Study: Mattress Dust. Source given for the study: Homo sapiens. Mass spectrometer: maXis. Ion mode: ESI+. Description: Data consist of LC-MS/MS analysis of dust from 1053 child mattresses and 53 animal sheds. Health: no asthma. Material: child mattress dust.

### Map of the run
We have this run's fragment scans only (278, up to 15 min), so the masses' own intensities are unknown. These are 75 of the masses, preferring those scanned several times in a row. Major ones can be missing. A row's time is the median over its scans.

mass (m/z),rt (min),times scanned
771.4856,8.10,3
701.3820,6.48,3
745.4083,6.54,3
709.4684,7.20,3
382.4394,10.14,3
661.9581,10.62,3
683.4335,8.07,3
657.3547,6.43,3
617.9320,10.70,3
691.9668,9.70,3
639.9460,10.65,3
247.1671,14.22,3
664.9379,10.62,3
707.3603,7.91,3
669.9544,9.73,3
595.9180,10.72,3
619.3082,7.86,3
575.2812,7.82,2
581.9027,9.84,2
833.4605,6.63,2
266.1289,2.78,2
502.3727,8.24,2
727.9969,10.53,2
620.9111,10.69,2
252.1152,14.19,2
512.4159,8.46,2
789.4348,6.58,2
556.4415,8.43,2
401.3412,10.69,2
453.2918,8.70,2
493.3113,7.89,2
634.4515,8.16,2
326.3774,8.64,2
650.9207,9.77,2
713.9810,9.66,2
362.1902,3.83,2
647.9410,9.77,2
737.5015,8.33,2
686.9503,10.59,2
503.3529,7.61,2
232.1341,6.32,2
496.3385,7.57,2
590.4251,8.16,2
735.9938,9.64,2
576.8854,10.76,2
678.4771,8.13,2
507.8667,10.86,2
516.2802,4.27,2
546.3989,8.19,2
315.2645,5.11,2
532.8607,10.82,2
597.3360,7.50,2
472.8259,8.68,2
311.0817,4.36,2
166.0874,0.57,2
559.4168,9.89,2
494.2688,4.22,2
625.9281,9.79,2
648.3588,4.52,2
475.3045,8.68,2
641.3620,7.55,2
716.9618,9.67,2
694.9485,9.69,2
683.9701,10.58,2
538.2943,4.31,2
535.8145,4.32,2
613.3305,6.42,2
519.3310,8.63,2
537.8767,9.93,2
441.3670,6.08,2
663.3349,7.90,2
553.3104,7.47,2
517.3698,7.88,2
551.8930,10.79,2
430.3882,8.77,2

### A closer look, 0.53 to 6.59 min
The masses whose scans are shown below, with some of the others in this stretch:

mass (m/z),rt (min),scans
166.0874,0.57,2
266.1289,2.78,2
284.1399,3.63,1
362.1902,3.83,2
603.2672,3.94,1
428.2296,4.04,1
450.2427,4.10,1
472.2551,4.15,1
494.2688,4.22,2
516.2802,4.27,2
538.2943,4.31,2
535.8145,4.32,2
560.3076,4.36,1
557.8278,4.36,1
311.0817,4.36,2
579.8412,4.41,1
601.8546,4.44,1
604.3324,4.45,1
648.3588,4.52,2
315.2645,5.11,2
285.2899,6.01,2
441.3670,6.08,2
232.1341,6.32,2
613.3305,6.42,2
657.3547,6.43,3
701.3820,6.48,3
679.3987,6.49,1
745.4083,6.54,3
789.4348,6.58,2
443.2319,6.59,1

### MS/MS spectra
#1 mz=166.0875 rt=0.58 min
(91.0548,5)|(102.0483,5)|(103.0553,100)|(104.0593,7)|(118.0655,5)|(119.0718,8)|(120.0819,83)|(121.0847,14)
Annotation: Tentatively Phenylalanine, NC(Cc1ccccc1)C(=O)O (C9H11NO2, [M+H]+). Confidence 0.67.
Fragment ions: 120.0819 = C8H10N+; 118.0655 = C8H8N+; 103.0553 = C8H7+; 91.0548 = C7H7+
Chance of each structure for C9H11NO2 [M+H]+: Phenylalanine, NC(Cc1ccccc1)C(=O)O 67%; none of these 33%

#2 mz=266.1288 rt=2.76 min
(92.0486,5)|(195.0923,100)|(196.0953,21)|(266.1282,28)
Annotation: C16H16N3O+; most likely C16H15N3O as [M+H]+. No structure assigned. Confidence 0.86.
Fragment ions: 266.1282 = C16H16N3O+ (precursor); 195.0923 = C13H11N2+; 92.0486 = C6H6N+

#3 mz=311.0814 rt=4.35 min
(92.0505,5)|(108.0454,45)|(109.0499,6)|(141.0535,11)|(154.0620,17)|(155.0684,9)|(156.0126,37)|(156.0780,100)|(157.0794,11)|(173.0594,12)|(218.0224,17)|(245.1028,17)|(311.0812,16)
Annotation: [M+H]+ of C12H14N4O4S, probably Sulfadimethoxine, COc1cc(NS(=O)(=O)c2ccc(N)cc2)nc(OC)n1. Confidence 0.78. Likely class: Benzene and substituted derivatives.
Fragment ions: 311.0812 = C12H15N4O4S+ (precursor); 245.1028 = C12H13N4O2+; 218.0224 = C6H8N3O4S+ (piece *S(=O)(=O)Nc1cc(OC)nc(OC)n1); 156.0126 = C6H6NO2S+ (piece *S(=O)(=O)c1ccc(N)cc1); 154.0620 = C6H8N3O2+ (piece *Nc1cc(OC)nc(OC)n1); 141.0535 = C7H9O3+; 108.0454 = C6H6NO+; 92.0505 = C6H6N+ (piece *c1ccc(N)cc1)
Chance of each structure for C12H14N4O4S [M+H]+: Sulfadimethoxine, COc1cc(NS(=O)(=O)c2ccc(N)cc2)nc(OC)n1 78%; sulphamoprine, COc1cc(OC)nc(NS(=O)(=O)c2ccc(N)cc2)n1 9%; Sulfadoxine, COc1ncnc(NS(=O)(=O)c2ccc(N)cc2)c1OC 5%; none of these 8%

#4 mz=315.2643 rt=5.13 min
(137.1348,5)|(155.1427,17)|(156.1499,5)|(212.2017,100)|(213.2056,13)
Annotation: Tentatively 2-[3-(decanoylamino)propyl-dimethylazaniumyl]acetate, CCCCCCCCCC(=O)NCCC[N+](C)(C)CC(=O)[O-] (C17H34N2O3, [M+H]+). Confidence 0.54.
Fragment ions: 212.2017 = C13H26NO+; 155.1427 = C10H19O+
Chance of each structure for C17H34N2O3 [M+H]+: 2-[3-(decanoylamino)propyl-dimethylazaniumyl]acetate, CCCCCCCCCC(=O)NCCC[N+](C)(C)CC(=O)[O-] 54%; none of these 46%

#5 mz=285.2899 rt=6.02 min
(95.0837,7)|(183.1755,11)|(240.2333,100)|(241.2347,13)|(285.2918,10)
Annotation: [M+H]+ of C17H36N2O; probably N-[3-(Dimethylamino)propyl]dodecanamide, CCCCCCCCCCCC(=O)NCCCN(C)C or a near isomer. Confidence 0.90. Likely class: Fatty Acyls.
Fragment ions: 285.2918 = C17H37N2O+ (precursor); 240.2333 = C15H30NO+; 183.1755 = C12H23O+; 95.0837 = C7H11+

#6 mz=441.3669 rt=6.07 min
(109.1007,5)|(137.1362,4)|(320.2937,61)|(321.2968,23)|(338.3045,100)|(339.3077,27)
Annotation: Tentatively CCCCCCC(O)CC=CCCCCCCCC(=O)NCCC[N+](C)(C)CC(=O)[O-] or a related isomer (C25H48N2O4, [M+H]+). Confidence 0.52. Likely class: Carboxylic acids and derivatives.
Fragment ions: 338.3045 = C21H40NO2+; 320.2937 = C21H38NO+; 109.1007 = C8H13+
Chance of each structure for C25H48N2O4 [M+H]+: CCCCCCC(O)CC=CCCCCCCCC(=O)NCCC[N+](C)(C)CC(=O)[O-] 34%; CCCCC=CCCCCCCCCCC(O)CC(=O)NCCC[N+](C)(C)CC(=O)[O-] (in silico) 7%; none of these 59%

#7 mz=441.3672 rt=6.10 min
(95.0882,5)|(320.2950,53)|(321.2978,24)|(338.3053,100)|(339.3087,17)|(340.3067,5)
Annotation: Tentatively CCCCCCC(O)CC=CCCCCCCCC(=O)NCCC[N+](C)(C)CC(=O)[O-] or a related isomer (C25H48N2O4, [M+H]+). Confidence 0.52. Likely class: Carboxylic acids and derivatives.
Fragment ions: 338.3053 = C21H40NO2+; 320.2950 = C21H38NO+
Chance of each structure for C25H48N2O4 [M+H]+: CCCCCCC(O)CC=CCCCCCCCC(=O)NCCC[N+](C)(C)CC(=O)[O-] 34%; CCCCC=CCCCCCCCCCC(O)CC(=O)NCCC[N+](C)(C)CC(=O)[O-] (in silico) 7%; none of these 59%

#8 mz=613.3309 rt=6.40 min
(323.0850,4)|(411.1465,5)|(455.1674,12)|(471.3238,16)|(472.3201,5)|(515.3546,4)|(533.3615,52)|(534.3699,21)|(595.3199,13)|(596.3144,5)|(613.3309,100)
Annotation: C26H55NaO12P+; most likely C26H55O12P as [M+Na]+. No structure assigned.

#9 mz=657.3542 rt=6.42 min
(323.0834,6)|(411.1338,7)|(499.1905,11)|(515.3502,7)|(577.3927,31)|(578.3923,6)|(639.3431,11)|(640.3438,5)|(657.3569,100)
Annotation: Neutral losses: H2O to 639.3431. Ranked ion formulas (unconfirmed): C30H59O11P2+ 0.21; C35H55NaO8P+ 0.10.

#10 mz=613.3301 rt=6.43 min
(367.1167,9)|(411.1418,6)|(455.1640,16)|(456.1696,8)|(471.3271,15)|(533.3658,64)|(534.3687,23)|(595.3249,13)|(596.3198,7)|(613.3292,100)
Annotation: C26H55NaO12P+; most likely C26H55O12P as [M+Na]+. No structure assigned. Confidence 0.74.
Fragment ions: 613.3292 = C26H55NaO12P+ (precursor); 595.3249 = C26H53NaO11P+; 533.3658 = C26H54NaO9+; 471.3271 = C24H48NaO7+; 455.1640 = C16H33NaO11P+; 411.1418 = C14H29NaO10P+
Chance of each structure for C26H55O12P [M+Na]+: CCCCCCCCCCOCCOCCOCCOCCOCCOCCOCCOCCOP(=O)(O)O (in silico) 22%; none of these 78%

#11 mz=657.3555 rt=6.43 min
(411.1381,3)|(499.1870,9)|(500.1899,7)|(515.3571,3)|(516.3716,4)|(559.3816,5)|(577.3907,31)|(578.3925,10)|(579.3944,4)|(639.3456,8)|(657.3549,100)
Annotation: Neutral losses: H2O to 639.3456, H3PO4 to 559.3816. Ranked ion formulas (unconfirmed): C37H54O8P+ 0.84. If right, neutral C37H53O8P, [M+H]+. Under C37H54O8P+: fragment formulas: 639.3456 C37H52O7P+, 577.3907 C37H53O5+, 559.3816 C37H51O4+, 499.1870 C27H32O7P+, 411.1381 C23H24O5P+.

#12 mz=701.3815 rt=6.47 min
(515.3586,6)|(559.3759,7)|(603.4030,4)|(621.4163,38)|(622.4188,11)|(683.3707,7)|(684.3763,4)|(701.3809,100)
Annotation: Neutral losses: H2O to 683.3707, H3PO4 to 603.4030. Ranked ion formulas (unconfirmed): C39H58O9P+ 0.40.

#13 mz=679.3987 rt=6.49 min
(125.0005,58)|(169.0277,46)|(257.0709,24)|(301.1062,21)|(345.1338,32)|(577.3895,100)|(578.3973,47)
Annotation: Ranked ion formulas (unconfirmed): C37H60O9P+ 0.10.

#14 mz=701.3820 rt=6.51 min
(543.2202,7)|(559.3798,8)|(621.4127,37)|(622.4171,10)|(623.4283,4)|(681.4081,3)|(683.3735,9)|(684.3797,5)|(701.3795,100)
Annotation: Neutral losses: H2O to 683.3735, HPO3 to 621.4127.

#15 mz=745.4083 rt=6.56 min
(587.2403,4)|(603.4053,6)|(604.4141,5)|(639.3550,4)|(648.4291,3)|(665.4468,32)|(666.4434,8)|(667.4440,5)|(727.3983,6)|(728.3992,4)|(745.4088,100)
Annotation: Neutral losses: H2O to 727.3983.

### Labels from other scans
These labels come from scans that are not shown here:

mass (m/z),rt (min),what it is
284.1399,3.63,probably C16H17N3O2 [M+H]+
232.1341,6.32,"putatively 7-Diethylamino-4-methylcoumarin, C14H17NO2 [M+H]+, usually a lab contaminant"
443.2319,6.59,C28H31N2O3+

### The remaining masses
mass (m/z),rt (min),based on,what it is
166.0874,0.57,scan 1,"tentatively Phenylalanine, C9H11NO2 [M+H]+"
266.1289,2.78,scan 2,probably C16H15N3O [M+H]+
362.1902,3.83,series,"probably a PEG-type polymer or detergent, in a series 44.026 Da apart in neutral mass"
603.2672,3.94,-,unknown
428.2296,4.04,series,"probably a PEG-type polymer or detergent, in a series 44.026 Da apart in neutral mass"
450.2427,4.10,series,"probably a PEG-type polymer or detergent, in a series 44.026 Da apart in neutral mass"
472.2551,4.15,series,"probably a PEG-type polymer or detergent, in a series 44.026 Da apart in neutral mass"
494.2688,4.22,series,"probably a PEG-type polymer or detergent, in a series 44.026 Da apart in neutral mass"
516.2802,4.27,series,"probably a PEG-type polymer or detergent, in a series 44.026 Da apart in neutral mass"
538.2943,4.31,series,"probably a PEG-type polymer or detergent, in a series 44.026 Da apart in neutral mass"
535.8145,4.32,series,"probably a PEG-type polymer or detergent, in a series 44.026 Da apart in neutral mass"
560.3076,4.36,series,"probably a PEG-type polymer or detergent, in a series 44.026 Da apart in neutral mass"
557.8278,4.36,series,"probably a PEG-type polymer or detergent, in a series 44.026 Da apart in neutral mass"
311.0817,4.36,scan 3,"likely Sulfadimethoxine, C12H14N4O4S [M+H]+, often an added standard"
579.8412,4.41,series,"probably a PEG-type polymer or detergent, in a series 44.026 Da apart in neutral mass"
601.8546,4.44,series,"probably a PEG-type polymer or detergent, in a series 44.026 Da apart in neutral mass"
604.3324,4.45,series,"probably a PEG-type polymer or detergent, in a series 44.026 Da apart in neutral mass"
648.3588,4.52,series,"probably a PEG-type polymer or detergent, in a series 44.026 Da apart in neutral mass"
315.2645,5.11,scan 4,"tentatively 2-[3-(decanoylamino)propyl-dimethylazaniumyl]acetate, C17H34N2O3 [M+H]+, usually a lab contaminant"
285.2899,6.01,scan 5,"likely N-[3-(Dimethylamino)propyl]dodecanamide or an isomer, C17H36N2O [M+H]+, usually a lab contaminant"
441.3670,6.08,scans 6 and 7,"tentatively CCCCCCC(O)CC=CCCCCCCCC(=O)NCCC[N+](C)(C)CC(=O)[O-] or an isomer, C25H48N2O4 [M+H]+"
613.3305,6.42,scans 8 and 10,"probably C26H55O12P [M+Na]+, in a PEG-type series, so probably a contaminant"
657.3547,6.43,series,"probably a PEG-type polymer or detergent, in a series 44.026 Da apart in neutral mass"
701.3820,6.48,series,"probably a PEG-type polymer or detergent, in a series 44.026 Da apart in neutral mass"
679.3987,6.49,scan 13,unknown
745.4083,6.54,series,"probably a PEG-type polymer or detergent, in a series 44.026 Da apart in neutral mass"
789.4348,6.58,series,"probably a PEG-type polymer or detergent, in a series 44.026 Da apart in neutral mass"